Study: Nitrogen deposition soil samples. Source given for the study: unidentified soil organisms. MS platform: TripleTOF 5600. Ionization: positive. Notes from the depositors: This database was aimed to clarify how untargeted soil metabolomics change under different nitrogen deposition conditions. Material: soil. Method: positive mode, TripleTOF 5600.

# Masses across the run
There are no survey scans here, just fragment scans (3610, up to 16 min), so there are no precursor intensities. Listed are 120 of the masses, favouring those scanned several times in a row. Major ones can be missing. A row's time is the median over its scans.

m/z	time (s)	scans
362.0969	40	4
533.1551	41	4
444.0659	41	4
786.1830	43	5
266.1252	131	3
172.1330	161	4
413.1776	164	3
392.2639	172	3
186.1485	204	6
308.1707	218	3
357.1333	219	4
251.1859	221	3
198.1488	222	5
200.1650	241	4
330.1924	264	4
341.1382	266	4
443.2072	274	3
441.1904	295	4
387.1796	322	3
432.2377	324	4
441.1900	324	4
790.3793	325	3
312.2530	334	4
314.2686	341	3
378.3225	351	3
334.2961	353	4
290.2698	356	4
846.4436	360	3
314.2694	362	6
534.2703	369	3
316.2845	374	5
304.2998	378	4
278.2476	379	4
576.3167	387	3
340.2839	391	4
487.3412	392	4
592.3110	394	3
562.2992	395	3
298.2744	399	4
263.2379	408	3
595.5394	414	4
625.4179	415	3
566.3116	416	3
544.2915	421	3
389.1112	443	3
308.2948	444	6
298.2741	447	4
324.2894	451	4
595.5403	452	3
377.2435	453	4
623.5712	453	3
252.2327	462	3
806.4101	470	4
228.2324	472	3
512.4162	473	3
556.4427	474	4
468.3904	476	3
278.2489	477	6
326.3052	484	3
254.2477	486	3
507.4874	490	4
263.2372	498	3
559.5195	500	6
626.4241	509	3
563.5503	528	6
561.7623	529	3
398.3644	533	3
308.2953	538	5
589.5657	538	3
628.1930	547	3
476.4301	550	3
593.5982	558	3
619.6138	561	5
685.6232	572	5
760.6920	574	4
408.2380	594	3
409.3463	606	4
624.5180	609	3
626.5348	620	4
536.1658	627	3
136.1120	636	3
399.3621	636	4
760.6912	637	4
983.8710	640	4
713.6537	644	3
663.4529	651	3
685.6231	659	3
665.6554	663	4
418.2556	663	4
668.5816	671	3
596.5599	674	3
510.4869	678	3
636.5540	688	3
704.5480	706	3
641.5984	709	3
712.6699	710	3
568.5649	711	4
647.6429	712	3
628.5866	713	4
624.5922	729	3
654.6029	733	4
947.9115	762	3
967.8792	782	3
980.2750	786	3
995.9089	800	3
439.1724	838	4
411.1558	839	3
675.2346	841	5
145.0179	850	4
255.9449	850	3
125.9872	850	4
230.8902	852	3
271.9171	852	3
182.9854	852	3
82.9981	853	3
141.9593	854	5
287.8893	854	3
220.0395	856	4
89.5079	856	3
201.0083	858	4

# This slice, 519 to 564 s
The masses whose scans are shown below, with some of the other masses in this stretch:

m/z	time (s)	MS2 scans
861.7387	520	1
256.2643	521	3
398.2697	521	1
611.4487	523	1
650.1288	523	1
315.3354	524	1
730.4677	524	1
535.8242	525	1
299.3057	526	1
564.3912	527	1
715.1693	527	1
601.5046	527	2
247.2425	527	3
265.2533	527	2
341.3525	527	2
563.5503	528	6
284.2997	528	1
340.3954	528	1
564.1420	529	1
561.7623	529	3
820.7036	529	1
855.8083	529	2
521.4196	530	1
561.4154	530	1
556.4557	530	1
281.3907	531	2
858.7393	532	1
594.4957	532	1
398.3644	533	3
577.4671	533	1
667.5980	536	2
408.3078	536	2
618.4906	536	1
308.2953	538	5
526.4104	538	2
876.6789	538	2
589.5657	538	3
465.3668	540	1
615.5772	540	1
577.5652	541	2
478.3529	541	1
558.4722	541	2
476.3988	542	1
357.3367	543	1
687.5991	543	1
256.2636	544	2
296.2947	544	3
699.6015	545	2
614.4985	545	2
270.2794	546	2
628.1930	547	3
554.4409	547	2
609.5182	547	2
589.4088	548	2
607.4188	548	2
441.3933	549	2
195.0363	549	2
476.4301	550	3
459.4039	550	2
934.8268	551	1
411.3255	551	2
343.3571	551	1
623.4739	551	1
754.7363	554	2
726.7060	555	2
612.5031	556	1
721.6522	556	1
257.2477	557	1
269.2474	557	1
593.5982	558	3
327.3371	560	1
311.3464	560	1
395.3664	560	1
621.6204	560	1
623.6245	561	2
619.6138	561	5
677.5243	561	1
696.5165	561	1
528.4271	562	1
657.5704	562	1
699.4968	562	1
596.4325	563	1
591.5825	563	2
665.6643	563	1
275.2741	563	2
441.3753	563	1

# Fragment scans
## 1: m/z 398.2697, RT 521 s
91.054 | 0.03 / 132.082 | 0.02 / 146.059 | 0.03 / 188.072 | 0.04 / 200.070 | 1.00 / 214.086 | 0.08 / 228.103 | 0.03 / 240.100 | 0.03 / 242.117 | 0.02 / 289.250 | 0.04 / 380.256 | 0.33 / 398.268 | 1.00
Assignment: Composition C25H36NO3+; not identified further. (p = 1.00).
Fragment ions:
- 200.070 = C12H10NO2+
- 214.086 = C13H12NO2+
- 380.256 = C25H34NO2+ (H2O lost)
- 398.268 = C25H36NO3+ precursor

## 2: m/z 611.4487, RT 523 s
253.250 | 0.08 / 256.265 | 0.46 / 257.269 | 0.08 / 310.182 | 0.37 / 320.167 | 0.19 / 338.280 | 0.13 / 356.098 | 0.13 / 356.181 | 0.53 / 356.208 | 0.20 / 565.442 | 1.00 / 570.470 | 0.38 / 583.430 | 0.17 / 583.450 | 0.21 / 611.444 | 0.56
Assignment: Mass differences fit CO to 583.450, CH2O2 to 565.442. Formula: undetermined. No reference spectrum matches.

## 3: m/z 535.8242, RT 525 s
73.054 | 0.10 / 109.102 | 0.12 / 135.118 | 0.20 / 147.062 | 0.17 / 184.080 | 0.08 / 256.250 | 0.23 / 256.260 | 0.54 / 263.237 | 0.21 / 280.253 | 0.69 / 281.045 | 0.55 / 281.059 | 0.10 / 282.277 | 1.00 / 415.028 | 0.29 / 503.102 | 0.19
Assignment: Small ions: 109.102 C8H13+. Formula: undetermined. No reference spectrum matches.

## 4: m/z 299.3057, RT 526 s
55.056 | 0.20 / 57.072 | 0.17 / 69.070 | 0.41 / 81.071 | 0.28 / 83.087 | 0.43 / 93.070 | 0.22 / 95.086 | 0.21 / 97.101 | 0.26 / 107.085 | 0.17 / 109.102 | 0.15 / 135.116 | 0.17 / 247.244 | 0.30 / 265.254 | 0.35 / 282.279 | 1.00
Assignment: Ion C18H39N2O+, likely [M+H]+ of C18H38N2O; structure open. (p = 0.92). Class: Fatty Acyls.
Fragment ions:
- 69.070 = C5H9+
- 81.071 = C6H9+
- 83.087 = C6H11+
- 93.070 = C7H9+
- 95.086 = C7H11+
- 97.101 = C7H13+
- 107.085 = C8H11+
- 109.102 = C8H13+
- 135.116 = C10H15+
- 282.279 = C18H36NO+ (NH3 lost)

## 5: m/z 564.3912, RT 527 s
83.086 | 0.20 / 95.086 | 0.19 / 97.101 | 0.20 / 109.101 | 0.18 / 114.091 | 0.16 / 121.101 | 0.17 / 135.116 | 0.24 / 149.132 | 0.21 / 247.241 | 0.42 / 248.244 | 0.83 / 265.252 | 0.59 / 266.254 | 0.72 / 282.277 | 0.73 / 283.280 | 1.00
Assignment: Small ions: 121.101 C9H13+, 109.101 C8H13+, 97.101 C7H13+, 95.086 C7H11+, 83.086 C6H11+. Formula: undetermined. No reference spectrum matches.

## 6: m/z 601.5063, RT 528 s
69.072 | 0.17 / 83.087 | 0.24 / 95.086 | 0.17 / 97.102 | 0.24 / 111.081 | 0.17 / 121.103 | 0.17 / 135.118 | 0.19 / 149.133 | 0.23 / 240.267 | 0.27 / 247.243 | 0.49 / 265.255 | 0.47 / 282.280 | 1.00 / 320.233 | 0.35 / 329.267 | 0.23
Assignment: Composition C36H70KN2O2+; not identified further. This ion alone may not settle the call. (p = 0.93).
Fragment ions:
- 83.087 = C6H11+
- 95.086 = C7H11+
- 97.102 = C7H13+
- 111.081 = C7H11O+
- 121.103 = C9H13+
- 135.118 = C10H15+
- 149.133 = C11H17+
- 240.267 = C16H34N+
- 247.243 = C18H31+
- 282.280 = C18H36NO+
- 320.233 = C18H35KNO+

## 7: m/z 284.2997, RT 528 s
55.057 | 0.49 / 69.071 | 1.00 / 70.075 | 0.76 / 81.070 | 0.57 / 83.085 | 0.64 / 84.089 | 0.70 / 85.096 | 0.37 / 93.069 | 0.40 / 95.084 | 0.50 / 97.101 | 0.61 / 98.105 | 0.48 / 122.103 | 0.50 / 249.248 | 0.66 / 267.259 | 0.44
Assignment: Small ions: 83.085 C6H11+, 81.070 C6H9+, 69.071 C5H9+. Formula: undetermined. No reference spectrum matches.

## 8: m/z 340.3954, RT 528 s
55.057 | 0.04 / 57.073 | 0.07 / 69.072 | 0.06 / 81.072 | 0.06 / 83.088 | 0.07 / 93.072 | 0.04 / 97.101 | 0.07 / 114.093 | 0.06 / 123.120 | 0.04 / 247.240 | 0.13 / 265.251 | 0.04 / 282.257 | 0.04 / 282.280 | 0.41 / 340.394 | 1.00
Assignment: Small ions: 97.101 C7H13+. Formula: undetermined. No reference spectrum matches.

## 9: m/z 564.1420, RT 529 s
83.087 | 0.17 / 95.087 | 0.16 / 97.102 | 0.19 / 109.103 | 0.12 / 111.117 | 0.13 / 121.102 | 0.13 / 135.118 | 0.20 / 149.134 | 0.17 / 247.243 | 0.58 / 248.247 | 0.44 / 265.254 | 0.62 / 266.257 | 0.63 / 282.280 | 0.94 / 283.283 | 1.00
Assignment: Small ions: 149.134 C11H17+, 135.118 C10H15+, 121.102 C9H13+, 111.117 C8H15+, 109.103 C8H13+, 97.102 C7H13+, 95.087 C7H11+. Formula: undetermined. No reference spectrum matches.

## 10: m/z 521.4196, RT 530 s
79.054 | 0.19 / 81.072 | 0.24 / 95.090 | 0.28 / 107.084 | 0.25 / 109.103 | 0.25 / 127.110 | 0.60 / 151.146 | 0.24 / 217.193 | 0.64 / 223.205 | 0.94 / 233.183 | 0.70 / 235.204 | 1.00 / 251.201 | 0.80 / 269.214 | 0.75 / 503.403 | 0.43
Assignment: Small ions: 79.054 C6H7+. Formula: undetermined. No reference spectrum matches.

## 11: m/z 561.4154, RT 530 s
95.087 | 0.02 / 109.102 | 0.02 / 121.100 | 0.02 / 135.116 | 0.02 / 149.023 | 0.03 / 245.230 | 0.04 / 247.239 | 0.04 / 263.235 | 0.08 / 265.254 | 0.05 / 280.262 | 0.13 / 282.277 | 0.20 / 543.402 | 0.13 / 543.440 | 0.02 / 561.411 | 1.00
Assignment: Tentative composition C34H57O6+.

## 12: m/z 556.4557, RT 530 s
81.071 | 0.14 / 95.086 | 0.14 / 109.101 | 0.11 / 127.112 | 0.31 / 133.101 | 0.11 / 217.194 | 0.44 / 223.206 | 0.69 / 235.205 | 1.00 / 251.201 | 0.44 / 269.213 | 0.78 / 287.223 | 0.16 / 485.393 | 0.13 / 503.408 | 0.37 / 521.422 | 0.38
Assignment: Tentative composition C32H62NO6+. (p = 0.67).
Fragment ions:
- 81.071 = C6H9+
- 95.086 = C7H11+
- 109.101 = C8H13+
- 127.112 = C8H15O+
- 133.101 = C10H13+
- 217.194 = C16H25+
- 223.206 = C15H27O+
- 235.205 = C16H27O+
- 251.201 = C16H27O2+
- 269.213 = C16H29O3+
- 287.223 = C16H31O4+
- 503.408 = C32H55O4+ (2 H2O + NH3 lost)
- 521.422 = C32H57O5+ (H2O + NH3 lost)

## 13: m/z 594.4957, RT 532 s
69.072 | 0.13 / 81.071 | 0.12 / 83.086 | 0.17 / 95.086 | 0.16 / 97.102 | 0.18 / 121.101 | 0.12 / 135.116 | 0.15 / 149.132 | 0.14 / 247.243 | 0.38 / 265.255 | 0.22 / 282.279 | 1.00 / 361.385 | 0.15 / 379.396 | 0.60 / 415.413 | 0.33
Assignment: Composition C32H68NO8+; not identified further. (p = 0.98).
Fragment ions:
- 81.071 = C6H9+
- 83.086 = C6H11+
- 95.086 = C7H11+
- 97.102 = C7H13+
- 121.101 = C9H13+
- 135.116 = C10H15+
- 149.132 = C11H17+
- 247.243 = C18H31+
- 282.279 = C18H36NO+
- 415.413 = C26H55O3+

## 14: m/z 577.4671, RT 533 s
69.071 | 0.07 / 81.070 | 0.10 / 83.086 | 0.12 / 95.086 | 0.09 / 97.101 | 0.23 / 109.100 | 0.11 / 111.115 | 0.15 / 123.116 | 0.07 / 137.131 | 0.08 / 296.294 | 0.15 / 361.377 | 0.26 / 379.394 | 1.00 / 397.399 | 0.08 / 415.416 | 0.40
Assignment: [M+H]+ of C32H64O8; probably CC(O)CCCCCCCCCCCCCCCCCCCCCC(O)CCOC1OC(CO)C(O)C(O)C1O or a near isomer. (p = 0.88). Class: Fatty Acyls.
Ranked candidates for C32H64O8 [M+H]+:
- 42% CC(O)CCCCCCCCCCCCCCCCCCCCCC(O)CCOC1OC(CO)C(O)C(O)C1O
- 58% something else
Fragment ions:
- 69.071 = C5H9+
- 81.070 = C6H9+
- 83.086 = C6H11+
- 95.086 = C7H11+
- 97.101 = C7H13+
- 123.116 = C9H15+
- 379.394 = C26H51O+
- 415.416 = C26H55O3+

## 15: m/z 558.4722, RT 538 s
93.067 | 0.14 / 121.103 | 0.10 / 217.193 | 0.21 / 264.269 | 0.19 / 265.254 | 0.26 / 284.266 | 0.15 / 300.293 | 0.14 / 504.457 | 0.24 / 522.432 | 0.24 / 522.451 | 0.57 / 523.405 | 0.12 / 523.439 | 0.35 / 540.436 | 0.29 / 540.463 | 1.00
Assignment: Tentative composition C32H64NO6+. (p = 0.58).
Fragment ions:
- 121.103 = C9H13+
- 217.193 = C16H25+
- 264.269 = C18H34N+
- 265.254 = C18H33O+
- 522.451 = C32H60NO4+ (2 H2O lost)
- 523.439 = C32H59O5+ (H2O + NH3 lost)
- 540.463 = C32H62NO5+ (H2O lost)

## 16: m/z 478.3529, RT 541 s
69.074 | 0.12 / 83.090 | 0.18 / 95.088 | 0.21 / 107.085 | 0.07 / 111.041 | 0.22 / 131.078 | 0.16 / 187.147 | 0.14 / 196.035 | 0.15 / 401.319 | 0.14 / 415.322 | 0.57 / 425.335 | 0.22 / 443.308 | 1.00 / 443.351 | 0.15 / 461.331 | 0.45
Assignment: Tentative composition C28H48NO5+.

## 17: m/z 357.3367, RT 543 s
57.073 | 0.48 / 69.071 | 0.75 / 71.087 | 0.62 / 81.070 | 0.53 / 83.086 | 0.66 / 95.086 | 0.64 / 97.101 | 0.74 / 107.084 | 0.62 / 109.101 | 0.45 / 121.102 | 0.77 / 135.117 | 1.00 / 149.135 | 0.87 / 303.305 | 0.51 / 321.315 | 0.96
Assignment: Ion C22H45O3+, likely [M+H]+ of C22H44O3; structure open. (p = 0.95). Class: Fatty Acyls.
Ranked candidates for C22H44O3 [M+H]+:
- 35% 22-hydroxydocosanoate, O=C(O)CCCCCCCCCCCCCCCCCCCCCO
- 7% 9-hydroxydocosanoic acid, CCCCCCCCCCCCCC(O)CCCCCCCC(=O)O
- 58% something else
Fragment ions:
- 69.071 = C5H9+
- 71.087 = C5H11+
- 81.070 = C6H9+
- 83.086 = C6H11+
- 95.086 = C7H11+
- 97.101 = C7H13+
- 107.084 = C8H11+
- 109.101 = C8H13+
- 121.102 = C9H13+
- 135.117 = C10H15+
- 303.305 = C22H39+ (3 H2O lost)
- 321.315 = C22H41O+ (2 H2O lost)

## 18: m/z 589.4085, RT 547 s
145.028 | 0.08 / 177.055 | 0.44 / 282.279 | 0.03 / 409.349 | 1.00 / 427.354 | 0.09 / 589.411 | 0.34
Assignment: Composition C35H57O7+; not identified further. This ion alone may not settle the call. (p = 0.92).
Fragment ions:
- 145.028 = C9H5O2+
- 177.055 = C10H9O3+
- 409.349 = C29H45O+
- 427.354 = C29H47O2+
- 589.411 = C35H57O7+ precursor

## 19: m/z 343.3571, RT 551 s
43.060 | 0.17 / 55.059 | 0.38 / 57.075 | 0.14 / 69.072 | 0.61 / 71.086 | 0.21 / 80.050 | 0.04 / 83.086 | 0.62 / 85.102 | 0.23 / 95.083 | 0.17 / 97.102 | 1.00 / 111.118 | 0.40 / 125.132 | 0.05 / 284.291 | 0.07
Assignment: Ion C22H47O2+, likely [M+H]+ of C22H46O2; structure open. (p = 0.91). Class: Fatty Acyls.
Ranked candidates for C22H46O2 [M+H]+:
- 6% 1,22-Docosanediol, OCCCCCCCCCCCCCCCCCCCCCCO
- 5% docosane-1,13-diol, CCCCCCCCCC(O)CCCCCCCCCCCCO
- 3% CC(O)CCCCCCCCCCCCCCCCCCCCO (in silico)
- 3% CCCCCCCCCCC(O)CCCCCCCCCCCO (in silico)
- 83% something else
Fragment ions:
- 71.086 = C5H11+
- 83.086 = C6H11+
- 85.102 = C6H13+
- 97.102 = C7H13+
- 111.118 = C8H15+
- 125.132 = C9H17+

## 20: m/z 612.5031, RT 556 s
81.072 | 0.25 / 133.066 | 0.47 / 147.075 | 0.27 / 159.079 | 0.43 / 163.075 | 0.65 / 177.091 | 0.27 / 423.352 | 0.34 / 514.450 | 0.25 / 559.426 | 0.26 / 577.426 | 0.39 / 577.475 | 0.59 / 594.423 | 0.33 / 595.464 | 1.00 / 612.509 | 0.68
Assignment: Small ions: 147.075 C5H11N2O3+. Formula: undetermined. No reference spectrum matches.

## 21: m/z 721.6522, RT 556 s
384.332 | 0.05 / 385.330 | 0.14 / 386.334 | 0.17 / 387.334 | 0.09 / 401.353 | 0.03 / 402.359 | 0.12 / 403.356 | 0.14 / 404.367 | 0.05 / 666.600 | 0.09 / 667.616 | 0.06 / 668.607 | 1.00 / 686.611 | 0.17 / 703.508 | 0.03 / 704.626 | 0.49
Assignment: Mass differences fit NH3 to 704.626, H2O + NH3 to 686.611. Formula candidates: C43H85N4O4+ 0.10. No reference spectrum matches.

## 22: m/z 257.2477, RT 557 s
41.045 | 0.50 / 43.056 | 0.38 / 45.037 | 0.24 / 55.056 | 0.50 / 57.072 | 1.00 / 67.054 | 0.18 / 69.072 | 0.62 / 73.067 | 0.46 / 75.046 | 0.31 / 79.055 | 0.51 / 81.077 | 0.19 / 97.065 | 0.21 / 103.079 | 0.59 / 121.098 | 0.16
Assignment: Ion C16H33O2+, likely [M+H]+ of C16H32O2; structure open. Some main peaks are unassigned, so the spectrum may be mixed.

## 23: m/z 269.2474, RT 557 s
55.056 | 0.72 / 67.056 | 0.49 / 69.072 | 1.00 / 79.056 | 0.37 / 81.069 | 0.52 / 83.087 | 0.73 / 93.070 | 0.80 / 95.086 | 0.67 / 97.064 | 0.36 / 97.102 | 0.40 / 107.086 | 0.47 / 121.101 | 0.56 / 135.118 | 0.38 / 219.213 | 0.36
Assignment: Composition C17H33O2+; not identified further. (p = 1.00). Class: Fatty Acyls.
Ranked candidates for C17H34O3 [M+H-H2O]+:
- 7% methyl 7-hydroxyhexadecanoate, CCCCCCCCCC(O)CCCCCC(=O)OC
- 7% methyl 10-hydroxyhexadecanoate, CCCCCCC(O)CCCCCCCCC(=O)OC
- 6% methyl 8-hydroxyhexadecanoate, CCCCCCCCC(O)CCCCCCC(=O)OC
- 5% methyl 6-hydroxyhexadecanoate, CCCCCCCCCCC(O)CCCCC(=O)OC
- 3% methyl 9-hydroxyhexadecanoate, CCCCCCCC(O)CCCCCCCC(=O)OC
- 72% something else
Fragment ions:
- 81.069 = C6H9+
- 83.087 = C6H11+
- 93.070 = C7H9+
- 95.086 = C7H11+
- 97.064 = C6H9O+
- 97.102 = C7H13+
- 107.086 = C8H11+
- 121.101 = C9H13+
- 135.118 = C10H15+
- 219.213 = C16H27+

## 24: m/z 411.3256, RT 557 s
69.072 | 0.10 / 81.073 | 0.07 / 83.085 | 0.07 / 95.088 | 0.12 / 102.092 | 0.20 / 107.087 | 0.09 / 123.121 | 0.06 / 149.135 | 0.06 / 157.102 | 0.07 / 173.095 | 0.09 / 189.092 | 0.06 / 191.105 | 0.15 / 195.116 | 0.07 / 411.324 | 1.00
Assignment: Tentative composition C28H43O2+.

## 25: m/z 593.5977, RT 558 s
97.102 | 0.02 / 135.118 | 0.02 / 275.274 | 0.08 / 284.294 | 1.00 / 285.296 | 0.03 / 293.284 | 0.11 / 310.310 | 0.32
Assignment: Tentative composition C38H77N2O2+. (p = 0.86).
Fragment ions:
- 275.274 = C20H35+
- 284.294 = C18H38NO+
- 293.284 = C20H37O+
- 310.310 = C20H40NO+

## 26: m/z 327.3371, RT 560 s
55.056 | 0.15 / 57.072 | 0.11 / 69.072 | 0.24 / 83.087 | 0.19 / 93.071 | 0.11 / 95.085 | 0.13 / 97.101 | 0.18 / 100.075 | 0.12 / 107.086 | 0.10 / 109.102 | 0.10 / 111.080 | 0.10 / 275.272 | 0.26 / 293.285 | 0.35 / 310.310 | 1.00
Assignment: Ion C20H43N2O+, likely [M+H]+ of C20H42N2O; structure open. (p = 0.87).
Fragment ions:
- 83.087 = C6H11+
- 93.071 = C7H9+
- 95.085 = C7H11+
- 97.101 = C7H13+
- 100.075 = C5H10NO+
- 107.086 = C8H11+
- 109.102 = C8H13+
- 111.080 = C7H11O+
- 310.310 = C20H40NO+ (NH3 lost)

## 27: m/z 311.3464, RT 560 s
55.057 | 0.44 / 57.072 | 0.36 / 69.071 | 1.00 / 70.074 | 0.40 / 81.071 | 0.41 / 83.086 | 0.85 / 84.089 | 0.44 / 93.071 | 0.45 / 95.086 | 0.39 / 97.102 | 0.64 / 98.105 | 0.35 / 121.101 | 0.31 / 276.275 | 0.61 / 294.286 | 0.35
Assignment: Small ions: 97.102 C7H13+, 95.086 C7H11+, 93.071 C7H9+, 83.086 C6H11+, 81.071 C6H9+. Formula: undetermined. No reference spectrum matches.

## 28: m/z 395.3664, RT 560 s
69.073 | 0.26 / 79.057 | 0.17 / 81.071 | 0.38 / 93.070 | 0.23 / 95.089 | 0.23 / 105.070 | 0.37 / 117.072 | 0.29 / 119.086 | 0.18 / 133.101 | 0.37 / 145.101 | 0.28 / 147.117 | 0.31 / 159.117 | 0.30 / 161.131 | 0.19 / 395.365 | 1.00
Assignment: Ion C29H47+, likely [M+H-2H2O]+ of C29H50O2; structure open. (p = 0.82). Class: Steroids and steroid derivatives.
Fragment ions:
- 93.070 = C7H9+
- 105.070 = C8H9+
- 119.086 = C9H11+
- 133.101 = C10H13+
- 145.101 = C11H13+
- 147.117 = C11H15+
- 159.117 = C12H15+
- 161.131 = C12H17+
- 395.365 = C29H47+ precursor

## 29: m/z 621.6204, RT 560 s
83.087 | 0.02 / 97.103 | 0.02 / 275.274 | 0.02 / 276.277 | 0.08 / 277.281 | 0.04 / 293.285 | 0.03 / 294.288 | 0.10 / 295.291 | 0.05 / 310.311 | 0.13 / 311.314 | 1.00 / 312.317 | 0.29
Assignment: Tentative composition C40H79N2O2+. What was isolated is the M+2 isotope of that ion.

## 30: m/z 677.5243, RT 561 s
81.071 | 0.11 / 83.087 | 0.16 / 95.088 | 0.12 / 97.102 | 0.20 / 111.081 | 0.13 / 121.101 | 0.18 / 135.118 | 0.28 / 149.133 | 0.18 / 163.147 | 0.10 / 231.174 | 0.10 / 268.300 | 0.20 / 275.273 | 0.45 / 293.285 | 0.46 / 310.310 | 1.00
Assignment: Small ions: 149.133 C11H17+, 135.118 C10H15+, 121.101 C9H13+, 97.102 C7H13+, 81.071 C6H9+. Formula candidates: C36H74N2O7P+ 0.12. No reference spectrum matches.

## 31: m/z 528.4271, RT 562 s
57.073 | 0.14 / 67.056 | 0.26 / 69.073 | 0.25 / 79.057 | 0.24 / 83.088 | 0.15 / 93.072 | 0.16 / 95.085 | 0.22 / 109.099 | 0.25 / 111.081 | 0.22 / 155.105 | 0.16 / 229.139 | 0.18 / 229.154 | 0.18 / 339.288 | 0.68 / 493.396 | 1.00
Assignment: Composition C30H58NO6+; not identified further. A better scan would help confirm this.

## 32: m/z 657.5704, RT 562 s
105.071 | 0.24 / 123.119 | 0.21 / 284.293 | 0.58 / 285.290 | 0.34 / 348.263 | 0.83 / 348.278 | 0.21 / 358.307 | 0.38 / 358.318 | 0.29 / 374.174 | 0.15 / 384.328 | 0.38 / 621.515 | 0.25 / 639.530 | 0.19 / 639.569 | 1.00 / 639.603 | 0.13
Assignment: Tentative composition C40H78KN2O2+. This ion alone may not settle the call.

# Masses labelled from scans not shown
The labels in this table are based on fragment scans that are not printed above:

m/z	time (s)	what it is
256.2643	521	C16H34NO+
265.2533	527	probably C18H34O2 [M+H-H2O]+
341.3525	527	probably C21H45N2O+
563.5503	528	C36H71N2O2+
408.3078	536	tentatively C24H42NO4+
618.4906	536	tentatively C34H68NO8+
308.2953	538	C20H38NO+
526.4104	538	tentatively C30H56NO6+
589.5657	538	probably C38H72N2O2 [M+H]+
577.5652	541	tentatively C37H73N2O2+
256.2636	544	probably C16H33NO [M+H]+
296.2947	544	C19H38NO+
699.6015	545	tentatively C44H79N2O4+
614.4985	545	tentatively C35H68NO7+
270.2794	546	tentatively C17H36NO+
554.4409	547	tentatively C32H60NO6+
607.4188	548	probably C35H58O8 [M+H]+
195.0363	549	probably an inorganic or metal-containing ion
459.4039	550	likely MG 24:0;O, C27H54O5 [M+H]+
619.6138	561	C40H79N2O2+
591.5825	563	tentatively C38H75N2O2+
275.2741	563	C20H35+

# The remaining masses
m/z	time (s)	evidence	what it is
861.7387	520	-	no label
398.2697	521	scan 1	C25H36NO3+
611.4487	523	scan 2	no label
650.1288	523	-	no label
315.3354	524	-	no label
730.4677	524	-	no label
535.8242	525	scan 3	no label
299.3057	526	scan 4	probably C18H38N2O [M+H]+
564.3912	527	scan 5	no label
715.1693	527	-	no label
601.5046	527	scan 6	probably C36H70KN2O2+
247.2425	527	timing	probably [M+H-2H2O]+ of the molecule that gives 265.2533 (C18H34O2)
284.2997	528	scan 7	no label
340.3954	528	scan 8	no label
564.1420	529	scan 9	no label
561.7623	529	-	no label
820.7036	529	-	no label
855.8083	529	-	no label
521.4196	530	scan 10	no label
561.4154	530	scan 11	tentatively C34H57O6+
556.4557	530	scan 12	tentatively C32H62NO6+
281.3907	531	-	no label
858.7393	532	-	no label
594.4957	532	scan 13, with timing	probably [M+NH4]+ of the molecule that gives 577.4671 (C32H64O8)
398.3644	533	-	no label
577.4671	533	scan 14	likely CC(O)CCCCCCCCCCCCCCCCCCCCCC(O)CCOC1OC(CO)C(O)C(O)C1O or an isomer, C32H64O8 [M+H]+
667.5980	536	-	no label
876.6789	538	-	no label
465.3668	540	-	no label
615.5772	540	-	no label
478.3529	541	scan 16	tentatively C28H48NO5+
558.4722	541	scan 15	tentatively C32H64NO6+
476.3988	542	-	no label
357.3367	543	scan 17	probably C22H44O3 [M+H]+
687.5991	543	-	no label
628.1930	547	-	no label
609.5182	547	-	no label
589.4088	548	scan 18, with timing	probably [M+H-H2O]+ of the molecule that gives 607.4188 (C35H58O8)
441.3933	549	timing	probably [M+H-H2O]+ of the molecule that gives 459.4039 (likely MG 24:0;O)
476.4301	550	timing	probably [M+NH4]+ of the molecule that gives 459.4039 (likely MG 24:0;O)
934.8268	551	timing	probably [2M+NH4]+ of the molecule that gives 459.4039 (likely MG 24:0;O)
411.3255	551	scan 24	tentatively C28H43O2+
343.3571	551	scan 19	probably C22H46O2 [M+H]+
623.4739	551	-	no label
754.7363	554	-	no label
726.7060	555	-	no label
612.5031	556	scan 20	no label
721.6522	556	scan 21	no label
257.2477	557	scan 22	probably C16H32O2 [M+H]+ (the spectrum may be mixed)
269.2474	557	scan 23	C17H33O2+
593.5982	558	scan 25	tentatively C38H77N2O2+
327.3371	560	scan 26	probably C20H42N2O [M+H]+
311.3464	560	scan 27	no label
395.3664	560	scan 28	probably C29H50O2 [M+H-2H2O]+
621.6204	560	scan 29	perhaps an isotope peak of C40H79N2O2+
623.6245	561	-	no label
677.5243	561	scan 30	no label
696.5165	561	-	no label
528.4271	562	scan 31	probably C30H58NO6+
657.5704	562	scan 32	tentatively C40H78KN2O2+
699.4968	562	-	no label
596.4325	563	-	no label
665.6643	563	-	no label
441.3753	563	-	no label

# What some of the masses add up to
- At 527 s, 2 masses probably come from one molecule, C18H34O2: 265.2533 [M+H-H2O]+ and 247.2425 [M+H-2H2O]+.
- At 533 s, 2 masses probably come from one molecule, likely CC(O)CCCCCCCCCCCCCCCCCCCCCC(O)CCOC1OC(CO)C(O)C(O)C1O or an isomer (C32H64O8): 577.4671 [M+H]+ and 594.4957 [M+NH4]+.
- At 548 s, 2 masses probably come from one molecule, C35H58O8: 607.4188 [M+H]+ and 589.4088 [M+H-H2O]+.
- At 550 s, 4 masses probably come from one molecule, likely MG 24:0;O (C27H54O5): 459.4039 [M+H]+, 476.4301 [M+NH4]+, 441.3933 [M+H-H2O]+ and 934.8268 [2M+NH4]+.